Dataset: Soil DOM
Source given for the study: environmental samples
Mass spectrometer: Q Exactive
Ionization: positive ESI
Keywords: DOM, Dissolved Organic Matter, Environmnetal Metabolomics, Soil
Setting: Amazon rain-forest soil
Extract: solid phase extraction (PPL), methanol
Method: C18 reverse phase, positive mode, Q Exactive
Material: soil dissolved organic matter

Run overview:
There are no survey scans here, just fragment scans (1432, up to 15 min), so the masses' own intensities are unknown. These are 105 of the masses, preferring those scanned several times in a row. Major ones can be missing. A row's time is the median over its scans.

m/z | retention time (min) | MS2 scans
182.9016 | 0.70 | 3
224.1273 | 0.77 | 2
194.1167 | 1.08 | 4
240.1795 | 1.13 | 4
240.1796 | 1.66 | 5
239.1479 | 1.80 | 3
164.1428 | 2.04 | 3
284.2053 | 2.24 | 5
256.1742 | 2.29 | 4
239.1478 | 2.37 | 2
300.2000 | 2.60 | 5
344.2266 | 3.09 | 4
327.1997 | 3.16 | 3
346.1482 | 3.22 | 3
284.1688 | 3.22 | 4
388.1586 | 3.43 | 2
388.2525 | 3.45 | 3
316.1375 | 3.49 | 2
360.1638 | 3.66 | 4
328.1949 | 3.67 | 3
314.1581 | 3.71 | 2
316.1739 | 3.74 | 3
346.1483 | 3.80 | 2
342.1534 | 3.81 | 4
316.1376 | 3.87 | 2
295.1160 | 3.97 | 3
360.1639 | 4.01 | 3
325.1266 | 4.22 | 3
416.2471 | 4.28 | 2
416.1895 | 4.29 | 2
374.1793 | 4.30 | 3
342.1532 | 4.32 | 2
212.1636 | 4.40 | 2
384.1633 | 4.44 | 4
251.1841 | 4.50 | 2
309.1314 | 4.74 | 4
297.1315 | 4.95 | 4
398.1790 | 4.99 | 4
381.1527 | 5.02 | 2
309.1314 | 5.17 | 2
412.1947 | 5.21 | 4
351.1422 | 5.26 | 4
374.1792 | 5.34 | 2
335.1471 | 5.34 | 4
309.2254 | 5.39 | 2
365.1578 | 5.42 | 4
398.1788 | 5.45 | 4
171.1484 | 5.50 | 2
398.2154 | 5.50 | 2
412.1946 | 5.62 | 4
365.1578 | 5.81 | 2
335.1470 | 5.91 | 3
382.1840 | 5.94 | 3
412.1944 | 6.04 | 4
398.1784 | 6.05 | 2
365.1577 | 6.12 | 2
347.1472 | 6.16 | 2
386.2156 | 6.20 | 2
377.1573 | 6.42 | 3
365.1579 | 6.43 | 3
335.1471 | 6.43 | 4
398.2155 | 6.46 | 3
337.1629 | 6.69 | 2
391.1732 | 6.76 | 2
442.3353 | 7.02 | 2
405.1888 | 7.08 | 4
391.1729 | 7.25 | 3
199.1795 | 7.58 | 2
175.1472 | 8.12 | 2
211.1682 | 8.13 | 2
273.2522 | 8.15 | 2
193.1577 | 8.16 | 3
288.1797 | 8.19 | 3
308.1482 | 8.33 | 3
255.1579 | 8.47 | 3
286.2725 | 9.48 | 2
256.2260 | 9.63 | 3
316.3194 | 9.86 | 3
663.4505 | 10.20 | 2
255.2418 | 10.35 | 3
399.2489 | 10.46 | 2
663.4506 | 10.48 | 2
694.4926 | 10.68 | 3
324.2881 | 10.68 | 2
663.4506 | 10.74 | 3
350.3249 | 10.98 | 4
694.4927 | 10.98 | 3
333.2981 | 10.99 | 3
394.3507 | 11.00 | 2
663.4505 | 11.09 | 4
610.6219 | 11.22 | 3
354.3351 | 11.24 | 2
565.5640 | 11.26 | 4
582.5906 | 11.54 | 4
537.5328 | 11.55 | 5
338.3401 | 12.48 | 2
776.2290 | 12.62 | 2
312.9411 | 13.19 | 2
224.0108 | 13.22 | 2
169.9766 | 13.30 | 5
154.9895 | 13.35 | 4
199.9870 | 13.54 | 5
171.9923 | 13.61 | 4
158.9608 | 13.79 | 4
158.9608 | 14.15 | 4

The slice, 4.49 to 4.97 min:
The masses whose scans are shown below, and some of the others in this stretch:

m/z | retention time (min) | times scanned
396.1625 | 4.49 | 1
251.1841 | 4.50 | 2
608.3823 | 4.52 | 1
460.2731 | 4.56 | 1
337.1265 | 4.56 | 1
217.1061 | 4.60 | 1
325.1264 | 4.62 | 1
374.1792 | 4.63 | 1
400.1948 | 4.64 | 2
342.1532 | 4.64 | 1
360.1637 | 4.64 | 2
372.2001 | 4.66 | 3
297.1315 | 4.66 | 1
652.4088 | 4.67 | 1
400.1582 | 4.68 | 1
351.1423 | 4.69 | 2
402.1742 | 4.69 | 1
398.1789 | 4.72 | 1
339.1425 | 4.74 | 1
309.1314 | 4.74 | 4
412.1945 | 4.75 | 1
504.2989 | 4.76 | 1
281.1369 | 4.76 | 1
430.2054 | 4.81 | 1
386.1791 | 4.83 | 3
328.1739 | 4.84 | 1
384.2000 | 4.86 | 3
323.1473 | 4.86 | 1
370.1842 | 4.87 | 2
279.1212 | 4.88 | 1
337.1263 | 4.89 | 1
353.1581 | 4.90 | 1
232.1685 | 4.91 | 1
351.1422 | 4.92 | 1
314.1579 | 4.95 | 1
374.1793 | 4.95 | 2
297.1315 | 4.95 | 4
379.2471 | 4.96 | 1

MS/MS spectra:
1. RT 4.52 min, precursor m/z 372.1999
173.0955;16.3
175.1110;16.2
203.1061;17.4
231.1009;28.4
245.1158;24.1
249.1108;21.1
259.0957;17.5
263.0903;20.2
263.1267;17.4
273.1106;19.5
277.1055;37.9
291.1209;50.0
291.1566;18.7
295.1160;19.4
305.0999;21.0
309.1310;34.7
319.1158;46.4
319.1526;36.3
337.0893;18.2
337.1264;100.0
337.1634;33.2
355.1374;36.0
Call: Composition C18H30NO7+; not identified further. (p = 0.97).
Peaks: 337.1634 = C18H25O6+; 319.1526 = C18H23O5+; 309.1310 = C16H21O6+; 295.1160 = C15H19O6+; 291.1209 = C16H19O5+; 277.1055 = C15H17O5+; 273.1106 = C16H17O4+; 263.1267 = C15H19O4+; 259.0957 = C15H15O4+; 245.1158 = C15H17O3+; 203.1061 = C13H15O2+; 175.1110 = C12H15O+; 173.0955 = C12H13O+

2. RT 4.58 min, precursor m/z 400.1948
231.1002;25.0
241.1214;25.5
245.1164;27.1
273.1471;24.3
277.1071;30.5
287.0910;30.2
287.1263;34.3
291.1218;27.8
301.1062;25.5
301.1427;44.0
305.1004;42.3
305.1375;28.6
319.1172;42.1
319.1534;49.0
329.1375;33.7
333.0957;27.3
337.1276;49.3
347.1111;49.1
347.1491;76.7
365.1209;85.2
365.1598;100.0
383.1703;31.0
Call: Likely formula C19H26O8 ([M+NH4]+, ion C19H30NO8+). (p = 0.94).
Peaks: 337.1276 = C17H21O7+; 329.1375 = C19H21O5+; 319.1534 = C18H23O5+; 319.1172 = C17H19O6+; 305.1375 = C17H21O5+; 305.1004 = C16H17O6+; 301.1427 = C18H21O4+; 301.1062 = C17H17O5+; 291.1218 = C16H19O5+; 287.1263 = C17H19O4+; 287.0910 = C16H15O5+; 273.1471 = C17H21O3+; 241.1214 = C16H17O2+

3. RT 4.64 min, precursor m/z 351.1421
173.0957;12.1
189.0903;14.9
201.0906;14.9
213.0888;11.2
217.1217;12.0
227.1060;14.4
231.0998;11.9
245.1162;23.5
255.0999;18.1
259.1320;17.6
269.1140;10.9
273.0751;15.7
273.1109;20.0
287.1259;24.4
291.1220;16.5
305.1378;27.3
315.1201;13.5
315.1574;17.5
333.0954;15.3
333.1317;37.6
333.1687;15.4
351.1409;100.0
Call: Composition C18H23O7+; not identified further. (p = 1.00).
Peaks: 351.1409 = C18H23O7+ precursor; 333.1317 = C18H21O6+; 305.1378 = C17H21O5+; 291.1220 = C16H19O5+; 287.1259 = C17H19O4+; 273.1109 = C16H17O4+; 273.0751 = C15H13O5+; 259.1320 = C16H19O3+; 255.0999 = C16H15O3+; 245.1162 = C15H17O3+; 231.0998 = C14H15O3+; 227.1060 = C15H15O2+; 217.1217 = C14H17O2+; 201.0906 = C13H13O2+; 189.0903 = C12H13O2+; 173.0957 = C12H13O+

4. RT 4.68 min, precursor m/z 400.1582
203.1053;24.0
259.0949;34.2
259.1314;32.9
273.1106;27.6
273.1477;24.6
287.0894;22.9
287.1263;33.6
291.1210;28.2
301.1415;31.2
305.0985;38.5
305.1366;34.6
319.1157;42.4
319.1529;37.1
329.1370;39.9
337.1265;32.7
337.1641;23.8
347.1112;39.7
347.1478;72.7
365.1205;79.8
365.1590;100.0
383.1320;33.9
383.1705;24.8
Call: Likely formula C18H22O9 ([M+NH4]+, ion C18H26NO9+). (p = 0.96).
Peaks: 383.1320 = C18H23O9+; 365.1205 = C18H21O8+; 347.1112 = C18H19O7+; 337.1265 = C17H21O7+; 319.1157 = C17H19O6+; 305.1366 = C17H21O5+; 291.1210 = C16H19O5+; 287.1263 = C17H19O4+; 287.0894 = C16H15O5+; 273.1477 = C17H21O3+; 273.1106 = C16H17O4+; 259.1314 = C16H19O3+; 259.0949 = C15H15O4+; 203.1053 = C13H15O2+

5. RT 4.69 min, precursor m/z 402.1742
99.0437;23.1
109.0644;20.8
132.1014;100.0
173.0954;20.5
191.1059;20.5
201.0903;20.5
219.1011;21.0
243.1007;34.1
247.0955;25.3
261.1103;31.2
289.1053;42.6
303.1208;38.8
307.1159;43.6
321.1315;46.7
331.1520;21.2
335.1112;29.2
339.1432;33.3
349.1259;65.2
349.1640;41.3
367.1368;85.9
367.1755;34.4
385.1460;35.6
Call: Composition C18H28NO9+; not identified further. (p = 1.00).
Peaks: 367.1368 = C18H23O8+; 349.1259 = C18H21O7+; 339.1432 = C17H23O7+; 335.1112 = C17H19O7+; 321.1315 = C17H21O6+; 307.1159 = C16H19O6+; 303.1208 = C17H19O5+; 289.1053 = C16H17O5+; 261.1103 = C15H17O4+; 243.1007 = C15H15O3+; 219.1011 = C13H15O3+; 201.0903 = C13H13O2+; 191.1059 = C12H15O2+; 173.0954 = C12H13O+; 109.0644 = C7H9O+; 99.0437 = C5H7O2+

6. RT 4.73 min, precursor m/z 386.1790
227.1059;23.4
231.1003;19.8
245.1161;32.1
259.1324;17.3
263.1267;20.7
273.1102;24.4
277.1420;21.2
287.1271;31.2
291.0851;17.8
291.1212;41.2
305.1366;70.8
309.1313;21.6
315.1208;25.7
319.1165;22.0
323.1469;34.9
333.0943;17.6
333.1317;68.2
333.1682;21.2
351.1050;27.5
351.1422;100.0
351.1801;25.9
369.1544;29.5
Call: Likely formula C18H24O8 ([M+NH4]+, ion C18H28NO8+). (p = 0.97).
Peaks: 351.1422 = C18H23O7+; 333.1317 = C18H21O6+; 323.1469 = C17H23O6+; 319.1165 = C17H19O6+; 315.1208 = C18H19O5+; 309.1313 = C16H21O6+; 305.1366 = C17H21O5+; 291.1212 = C16H19O5+; 291.0851 = C15H15O6+; 287.1271 = C17H19O4+; 277.1420 = C16H21O4+; 273.1102 = C16H17O4+; 263.1267 = C15H19O4+; 259.1324 = C16H19O3+; 245.1161 = C15H17O3+; 227.1059 = C15H15O2+

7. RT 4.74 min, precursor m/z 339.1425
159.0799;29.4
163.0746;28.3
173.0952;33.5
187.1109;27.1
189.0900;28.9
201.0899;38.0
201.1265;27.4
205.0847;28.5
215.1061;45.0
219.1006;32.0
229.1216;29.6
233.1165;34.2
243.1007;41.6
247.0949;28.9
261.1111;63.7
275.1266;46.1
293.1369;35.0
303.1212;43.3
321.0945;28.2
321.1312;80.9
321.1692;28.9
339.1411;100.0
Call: Composition C17H23O7+; not identified further. (p = 1.00).
Peaks: 339.1411 = C17H23O7+ precursor; 321.1312 = C17H21O6+; 303.1212 = C17H19O5+; 293.1369 = C16H21O5+; 275.1266 = C16H19O4+; 261.1111 = C15H17O4+; 247.0949 = C14H15O4+; 243.1007 = C15H15O3+; 233.1165 = C14H17O3+; 229.1216 = C15H17O2+; 219.1006 = C13H15O3+; 215.1061 = C14H15O2+; 205.0847 = C12H13O3+; 201.1265 = C14H17O+; 201.0899 = C13H13O2+; 189.0900 = C12H13O2+; 187.1109 = C13H15O+; 173.0952 = C12H13O+; 163.0746 = C10H11O2+; 159.0799 = C11H11O+

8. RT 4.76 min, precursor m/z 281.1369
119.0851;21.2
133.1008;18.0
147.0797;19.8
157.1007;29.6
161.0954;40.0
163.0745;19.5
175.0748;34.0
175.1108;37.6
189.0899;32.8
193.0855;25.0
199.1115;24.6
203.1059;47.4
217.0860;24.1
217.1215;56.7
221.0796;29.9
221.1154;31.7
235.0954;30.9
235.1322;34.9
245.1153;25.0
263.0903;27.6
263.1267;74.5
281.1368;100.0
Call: Composition C15H21O5+; not identified further. (p = 1.00).
Peaks: 281.1368 = C15H21O5+ precursor; 263.1267 = C15H19O4+; 245.1153 = C15H17O3+; 235.1322 = C14H19O3+; 235.0954 = C13H15O4+; 221.1154 = C13H17O3+; 221.0796 = C12H13O4+; 217.1215 = C14H17O2+; 217.0860 = C13H13O3+; 203.1059 = C13H15O2+; 199.1115 = C14H15O+; 193.0855 = C11H13O3+; 189.0899 = C12H13O2+; 175.1108 = C12H15O+; 175.0748 = C11H11O2+; 163.0745 = C10H11O2+; 161.0954 = C11H13O+; 157.1007 = C12H13+; 147.0797 = C10H11O+; 133.1008 = C10H13+; 119.0851 = C9H11+

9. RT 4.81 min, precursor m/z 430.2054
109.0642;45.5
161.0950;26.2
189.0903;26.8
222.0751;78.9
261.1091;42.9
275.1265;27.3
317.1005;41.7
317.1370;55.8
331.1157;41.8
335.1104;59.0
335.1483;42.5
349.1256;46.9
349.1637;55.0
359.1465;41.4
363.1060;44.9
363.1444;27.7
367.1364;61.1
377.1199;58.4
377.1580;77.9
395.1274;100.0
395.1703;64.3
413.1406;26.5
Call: Tentative composition C20H32NO9+. (p = 0.56).
Peaks: 377.1580 = C20H25O7+; 367.1364 = C18H23O8+; 359.1465 = C20H23O6+; 349.1637 = C19H25O6+; 349.1256 = C18H21O7+; 335.1483 = C18H23O6+; 335.1104 = C17H19O7+; 331.1157 = C18H19O6+; 317.1370 = C18H21O5+; 317.1005 = C17H17O6+; 222.0751 = C11H12NO4+; 189.0903 = C12H13O2+; 161.0950 = C11H13O+; 109.0642 = C7H9O+

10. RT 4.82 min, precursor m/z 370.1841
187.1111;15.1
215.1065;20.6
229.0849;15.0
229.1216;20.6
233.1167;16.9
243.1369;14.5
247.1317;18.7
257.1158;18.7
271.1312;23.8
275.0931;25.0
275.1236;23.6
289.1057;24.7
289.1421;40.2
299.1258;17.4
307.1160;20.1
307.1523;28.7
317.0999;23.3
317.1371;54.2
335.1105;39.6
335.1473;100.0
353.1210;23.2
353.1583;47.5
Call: Likely formula C18H24O7 ([M+NH4]+, ion C18H28NO7+). (p = 0.97).
Peaks: 353.1583 = C18H25O7+; 335.1473 = C18H23O6+; 317.1371 = C18H21O5+; 307.1523 = C17H23O5+; 307.1160 = C16H19O6+; 299.1258 = C18H19O4+; 289.1421 = C17H21O4+; 289.1057 = C16H17O5+; 271.1312 = C17H19O3+; 257.1158 = C16H17O3+; 247.1317 = C15H19O3+; 243.1369 = C16H19O2+; 233.1167 = C14H17O3+; 229.1216 = C15H17O2+; 187.1111 = C13H15O+

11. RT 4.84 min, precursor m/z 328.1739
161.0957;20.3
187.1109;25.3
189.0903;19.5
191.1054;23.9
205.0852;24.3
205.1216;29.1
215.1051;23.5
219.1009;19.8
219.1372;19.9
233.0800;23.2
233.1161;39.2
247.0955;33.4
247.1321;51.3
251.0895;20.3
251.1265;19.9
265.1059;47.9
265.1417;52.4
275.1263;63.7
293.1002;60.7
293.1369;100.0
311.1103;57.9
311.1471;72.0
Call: Likely formula C16H22O6 ([M+NH4]+, ion C16H26NO6+). (p = 0.97).
Peaks: 311.1471 = C16H23O6+; 293.1369 = C16H21O5+; 275.1263 = C16H19O4+; 265.1417 = C15H21O4+; 265.1059 = C14H17O5+; 251.1265 = C14H19O4+; 251.0895 = C13H15O5+; 247.1321 = C15H19O3+; 247.0955 = C14H15O4+; 233.1161 = C14H17O3+; 233.0800 = C13H13O4+; 219.1372 = C14H19O2+; 219.1009 = C13H15O3+; 215.1051 = C14H15O2+; 205.1216 = C13H17O2+; 191.1054 = C12H15O2+; 187.1109 = C13H15O+; 161.0957 = C11H13O+

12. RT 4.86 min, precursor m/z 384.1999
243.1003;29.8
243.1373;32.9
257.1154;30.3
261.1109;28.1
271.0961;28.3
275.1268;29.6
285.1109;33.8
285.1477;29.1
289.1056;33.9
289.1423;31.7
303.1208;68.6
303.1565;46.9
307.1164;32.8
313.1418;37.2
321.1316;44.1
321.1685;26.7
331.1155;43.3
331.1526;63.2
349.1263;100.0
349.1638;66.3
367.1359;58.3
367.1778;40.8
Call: Likely formula C19H26O7 ([M+NH4]+, ion C19H30NO7+). (p = 0.96).
Peaks: 349.1638 = C19H25O6+; 331.1526 = C19H23O5+; 321.1685 = C18H25O5+; 321.1316 = C17H21O6+; 313.1418 = C19H21O4+; 307.1164 = C16H19O6+; 303.1208 = C17H19O5+; 289.1423 = C17H21O4+; 289.1056 = C16H17O5+; 285.1477 = C18H21O3+; 285.1109 = C17H17O4+; 275.1268 = C16H19O4+; 271.0961 = C16H15O4+; 257.1154 = C16H17O3+; 243.1373 = C16H19O2+

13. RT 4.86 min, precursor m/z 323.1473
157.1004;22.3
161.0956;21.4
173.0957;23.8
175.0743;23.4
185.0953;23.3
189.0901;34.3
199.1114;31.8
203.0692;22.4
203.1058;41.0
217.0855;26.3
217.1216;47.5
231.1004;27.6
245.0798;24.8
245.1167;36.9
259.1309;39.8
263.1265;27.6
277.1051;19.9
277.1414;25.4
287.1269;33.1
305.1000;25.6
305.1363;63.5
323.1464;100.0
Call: Composition C17H23O6+; not identified further. (p = 1.00).
Peaks: 323.1464 = C17H23O6+ precursor; 305.1363 = C17H21O5+; 287.1269 = C17H19O4+; 277.1414 = C16H21O4+; 277.1051 = C15H17O5+; 263.1265 = C15H19O4+; 259.1309 = C16H19O3+; 245.1167 = C15H17O3+; 245.0798 = C14H13O4+; 231.1004 = C14H15O3+; 217.1216 = C14H17O2+; 217.0855 = C13H13O3+; 203.1058 = C13H15O2+; 203.0692 = C12H11O3+; 199.1114 = C14H15O+; 189.0901 = C12H13O2+; 185.0953 = C13H13O+; 175.0743 = C11H11O2+; 173.0957 = C12H13O+; 161.0956 = C11H13O+; 157.1004 = C12H13+

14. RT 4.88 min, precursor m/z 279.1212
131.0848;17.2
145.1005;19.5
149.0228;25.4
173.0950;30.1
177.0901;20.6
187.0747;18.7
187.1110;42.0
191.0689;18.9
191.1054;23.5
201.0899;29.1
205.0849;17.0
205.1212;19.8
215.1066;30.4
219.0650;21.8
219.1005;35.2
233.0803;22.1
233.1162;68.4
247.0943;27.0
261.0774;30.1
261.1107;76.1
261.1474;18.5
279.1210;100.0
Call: Composition C15H19O5+; not identified further. (p = 1.00).
Peaks: 279.1210 = C15H19O5+ precursor; 261.1107 = C15H17O4+; 233.1162 = C14H17O3+; 233.0803 = C13H13O4+; 219.1005 = C13H15O3+; 219.0650 = C12H11O4+; 215.1066 = C14H15O2+; 205.1212 = C13H17O2+; 205.0849 = C12H13O3+; 201.0899 = C13H13O2+; 191.1054 = C12H15O2+; 191.0689 = C11H11O3+; 187.1110 = C13H15O+; 187.0747 = C12H11O2+; 177.0901 = C11H13O2+; 173.0950 = C12H13O+; 149.0228 = C8H5O3+; 145.1005 = C11H13+; 131.0848 = C10H11+

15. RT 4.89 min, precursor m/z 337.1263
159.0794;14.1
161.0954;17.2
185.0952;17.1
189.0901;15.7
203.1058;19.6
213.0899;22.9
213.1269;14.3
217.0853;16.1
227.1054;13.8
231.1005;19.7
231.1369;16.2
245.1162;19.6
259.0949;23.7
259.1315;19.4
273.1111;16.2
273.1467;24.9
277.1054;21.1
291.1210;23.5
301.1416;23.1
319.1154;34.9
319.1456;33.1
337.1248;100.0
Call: Mass differences fit H2O to 319.1154, CH2O2 to 291.1210, C2H4O2 to 277.1054, C6H8O6 to 161.0954. No formula scored well. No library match.

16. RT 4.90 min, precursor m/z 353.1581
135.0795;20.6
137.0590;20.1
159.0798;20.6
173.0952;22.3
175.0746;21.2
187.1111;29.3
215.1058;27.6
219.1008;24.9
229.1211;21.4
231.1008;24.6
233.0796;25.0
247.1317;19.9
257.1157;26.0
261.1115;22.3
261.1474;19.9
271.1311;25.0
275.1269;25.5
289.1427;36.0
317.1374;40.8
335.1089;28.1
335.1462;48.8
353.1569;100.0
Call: Likely formula C18H24O7 ([M+H]+, ion C18H25O7+). (p = 0.86).
Candidates for C18H24O7 [M+H]+, with the chance of each: 0.06 CC1C(=O)OC2CC34C5CC(C(C)(C)C)C3C(O)OC4(C(=O)O5)C21O; 0.04 C=C(C)C1C2OC(=O)C1C1(O)C3OC3C3(CCC(C)(O)O3)C1(C)C2O; 0.90 none of these
Peaks: 353.1569 = C18H25O7+ precursor; 317.1374 = C18H21O5+; 289.1427 = C17H21O4+; 275.1269 = C16H19O4+; 271.1311 = C17H19O3+; 261.1474 = C16H21O3+; 261.1115 = C15H17O4+; 257.1157 = C16H17O3+; 247.1317 = C15H19O3+; 233.0796 = C13H13O4+; 231.1008 = C14H15O3+; 229.1211 = C15H17O2+; 219.1008 = C13H15O3+; 215.1058 = C14H15O2+; 187.1111 = C13H15O+; 175.0746 = C11H11O2+; 173.0952 = C12H13O+; 159.0798 = C11H11O+; 137.0590 = C8H9O2+; 135.0795 = C9H11O+

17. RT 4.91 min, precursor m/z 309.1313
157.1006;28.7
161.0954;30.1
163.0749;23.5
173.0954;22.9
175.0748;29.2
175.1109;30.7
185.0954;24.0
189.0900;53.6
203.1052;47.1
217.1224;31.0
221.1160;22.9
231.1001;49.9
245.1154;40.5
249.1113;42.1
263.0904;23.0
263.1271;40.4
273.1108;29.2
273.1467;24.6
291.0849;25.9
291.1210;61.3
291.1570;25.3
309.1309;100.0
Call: Composition C16H21O6+; not identified further. (p = 1.00).
Peaks: 309.1309 = C16H21O6+ precursor; 291.1210 = C16H19O5+; 273.1108 = C16H17O4+; 263.1271 = C15H19O4+; 263.0904 = C14H15O5+; 249.1113 = C14H17O4+; 245.1154 = C15H17O3+; 231.1001 = C14H15O3+; 221.1160 = C13H17O3+; 203.1052 = C13H15O2+; 189.0900 = C12H13O2+; 185.0954 = C13H13O+; 175.1109 = C12H15O+; 175.0748 = C11H11O2+; 173.0954 = C12H13O+; 163.0749 = C10H11O2+; 161.0954 = C11H13O+; 157.1006 = C12H13+

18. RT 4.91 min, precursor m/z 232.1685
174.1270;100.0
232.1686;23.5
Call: Likely formula C15H21NO ([M+H]+, ion C15H22NO+). (p = 0.96).
Candidates for C15H21NO [M+H]+, with the chance of each: 0.10 1-(1-benzyl-5-methylpyrrolidin-2-yl)propan-2-one, CC(=O)CC1CCC(C)N1Cc1ccccc1; 0.90 none of these
Peaks: 232.1686 = C15H22NO+ precursor; 174.1270 = C12H16N+

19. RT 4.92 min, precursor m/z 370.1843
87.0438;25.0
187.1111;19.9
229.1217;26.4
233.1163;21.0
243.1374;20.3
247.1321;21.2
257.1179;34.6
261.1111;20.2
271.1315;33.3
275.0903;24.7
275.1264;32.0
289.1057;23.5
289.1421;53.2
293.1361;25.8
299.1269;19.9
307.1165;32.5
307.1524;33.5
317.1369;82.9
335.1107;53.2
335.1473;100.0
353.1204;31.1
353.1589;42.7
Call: Likely formula C18H24O7 ([M+NH4]+, ion C18H28NO7+). (p = 0.97).
Peaks: 353.1589 = C18H25O7+; 335.1473 = C18H23O6+; 317.1369 = C18H21O5+; 307.1524 = C17H23O5+; 307.1165 = C16H19O6+; 299.1269 = C18H19O4+; 293.1361 = C16H21O5+; 289.1421 = C17H21O4+; 289.1057 = C16H17O5+; 275.1264 = C16H19O4+; 275.0903 = C15H15O5+; 271.1315 = C17H19O3+; 261.1111 = C15H17O4+; 247.1321 = C15H19O3+; 243.1374 = C16H19O2+; 233.1163 = C14H17O3+; 229.1217 = C15H17O2+; 187.1111 = C13H15O+; 87.0438 = C4H7O2+

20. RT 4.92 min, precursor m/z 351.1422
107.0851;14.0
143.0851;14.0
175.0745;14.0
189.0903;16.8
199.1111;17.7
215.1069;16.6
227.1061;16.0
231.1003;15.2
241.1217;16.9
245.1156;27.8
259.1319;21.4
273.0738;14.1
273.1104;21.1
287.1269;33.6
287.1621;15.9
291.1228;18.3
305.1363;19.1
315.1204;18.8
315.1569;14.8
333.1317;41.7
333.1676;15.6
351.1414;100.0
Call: Composition C18H23O7+; not identified further. (p = 1.00).
Peaks: 351.1414 = C18H23O7+ precursor; 333.1317 = C18H21O6+; 315.1204 = C18H19O5+; 305.1363 = C17H21O5+; 287.1269 = C17H19O4+; 273.1104 = C16H17O4+; 273.0738 = C15H13O5+; 259.1319 = C16H19O3+; 245.1156 = C15H17O3+; 241.1217 = C16H17O2+; 231.1003 = C14H15O3+; 227.1061 = C15H15O2+; 199.1111 = C14H15O+; 189.0903 = C12H13O2+; 175.0745 = C11H11O2+; 143.0851 = C11H11+; 107.0851 = C8H11+

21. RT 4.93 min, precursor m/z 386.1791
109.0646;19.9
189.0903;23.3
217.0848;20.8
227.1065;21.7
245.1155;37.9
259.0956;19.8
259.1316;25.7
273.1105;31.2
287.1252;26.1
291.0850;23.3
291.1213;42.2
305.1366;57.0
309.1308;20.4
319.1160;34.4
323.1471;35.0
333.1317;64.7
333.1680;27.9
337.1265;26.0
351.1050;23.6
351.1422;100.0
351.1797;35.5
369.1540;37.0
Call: Likely formula C18H24O8 ([M+NH4]+, ion C18H28NO8+). (p = 0.98).
Peaks: 369.1540 = C18H25O8+; 351.1422 = C18H23O7+; 337.1265 = C17H21O7+; 333.1317 = C18H21O6+; 323.1471 = C17H23O6+; 319.1160 = C17H19O6+; 305.1366 = C17H21O5+; 291.1213 = C16H19O5+; 291.0850 = C15H15O6+; 273.1105 = C16H17O4+; 259.1316 = C16H19O3+; 259.0956 = C15H15O4+; 245.1155 = C15H17O3+; 227.1065 = C15H15O2+; 189.0903 = C12H13O2+; 109.0646 = C7H9O+

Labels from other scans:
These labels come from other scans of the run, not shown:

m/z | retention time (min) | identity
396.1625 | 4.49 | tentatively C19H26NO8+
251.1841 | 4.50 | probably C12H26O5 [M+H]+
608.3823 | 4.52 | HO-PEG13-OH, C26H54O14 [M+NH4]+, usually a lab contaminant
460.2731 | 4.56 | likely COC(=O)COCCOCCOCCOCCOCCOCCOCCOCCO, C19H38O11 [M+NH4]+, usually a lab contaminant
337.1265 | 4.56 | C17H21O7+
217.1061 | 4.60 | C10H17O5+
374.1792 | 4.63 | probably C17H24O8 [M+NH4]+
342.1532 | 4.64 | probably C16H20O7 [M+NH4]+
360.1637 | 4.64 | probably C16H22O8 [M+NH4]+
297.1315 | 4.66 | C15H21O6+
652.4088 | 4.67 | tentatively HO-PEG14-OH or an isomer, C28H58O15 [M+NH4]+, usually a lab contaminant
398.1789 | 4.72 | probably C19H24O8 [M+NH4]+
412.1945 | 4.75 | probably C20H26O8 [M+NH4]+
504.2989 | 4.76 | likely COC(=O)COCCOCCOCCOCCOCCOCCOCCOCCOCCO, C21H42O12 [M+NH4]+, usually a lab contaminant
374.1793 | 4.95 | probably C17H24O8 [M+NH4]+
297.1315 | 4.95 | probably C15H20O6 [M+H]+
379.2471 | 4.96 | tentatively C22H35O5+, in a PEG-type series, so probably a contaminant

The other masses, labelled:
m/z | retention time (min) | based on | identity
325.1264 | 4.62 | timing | probably [M+H-H2O]+ of the molecule that gives 360.1637 (C16H22O8)
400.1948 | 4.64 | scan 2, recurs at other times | probably C19H26O8 [M+NH4]+ (perhaps background, or a peak's tail)
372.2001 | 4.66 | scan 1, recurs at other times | C18H30NO7+ (perhaps background, or a peak's tail)
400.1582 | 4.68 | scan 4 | probably C18H22O9 [M+NH4]+
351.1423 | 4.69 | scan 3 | C18H23O7+
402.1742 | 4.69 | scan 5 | C18H28NO9+
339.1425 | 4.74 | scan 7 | C17H23O7+
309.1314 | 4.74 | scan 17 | C16H21O6+
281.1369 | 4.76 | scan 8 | C15H21O5+
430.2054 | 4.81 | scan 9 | tentatively C20H32NO9+
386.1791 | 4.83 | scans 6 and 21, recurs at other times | probably C18H24O8 [M+NH4]+ (perhaps background, or a peak's tail)
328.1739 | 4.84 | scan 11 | probably C16H22O6 [M+NH4]+
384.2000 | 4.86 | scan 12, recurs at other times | probably C19H26O7 [M+NH4]+ (perhaps background, or a peak's tail)
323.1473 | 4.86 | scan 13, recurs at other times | C17H23O6+ (perhaps background, or a peak's tail)
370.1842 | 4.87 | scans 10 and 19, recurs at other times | probably C18H24O7 [M+NH4]+ (perhaps background, or a peak's tail)
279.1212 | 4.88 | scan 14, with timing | probably [M+H-H2O]+ of the molecule that gives 297.1315 (C15H20O6)
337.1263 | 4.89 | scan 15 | unassigned
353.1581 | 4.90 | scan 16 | probably C18H24O7 [M+H]+
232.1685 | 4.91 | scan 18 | probably C15H21NO [M+H]+
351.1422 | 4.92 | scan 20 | C18H23O7+
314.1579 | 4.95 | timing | probably [M+NH4]+ of the molecule that gives 297.1315 (C15H20O6)

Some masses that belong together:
- At 4.64 min, 2 masses probably come from one molecule, C16H22O8: 360.1637 [M+NH4]+ and 325.1264 [M+H-H2O]+.
- At 4.95 min, 3 masses probably come from one molecule, C15H20O6: 297.1315 [M+H]+, 314.1579 [M+NH4]+ and 279.1212 [M+H-H2O]+.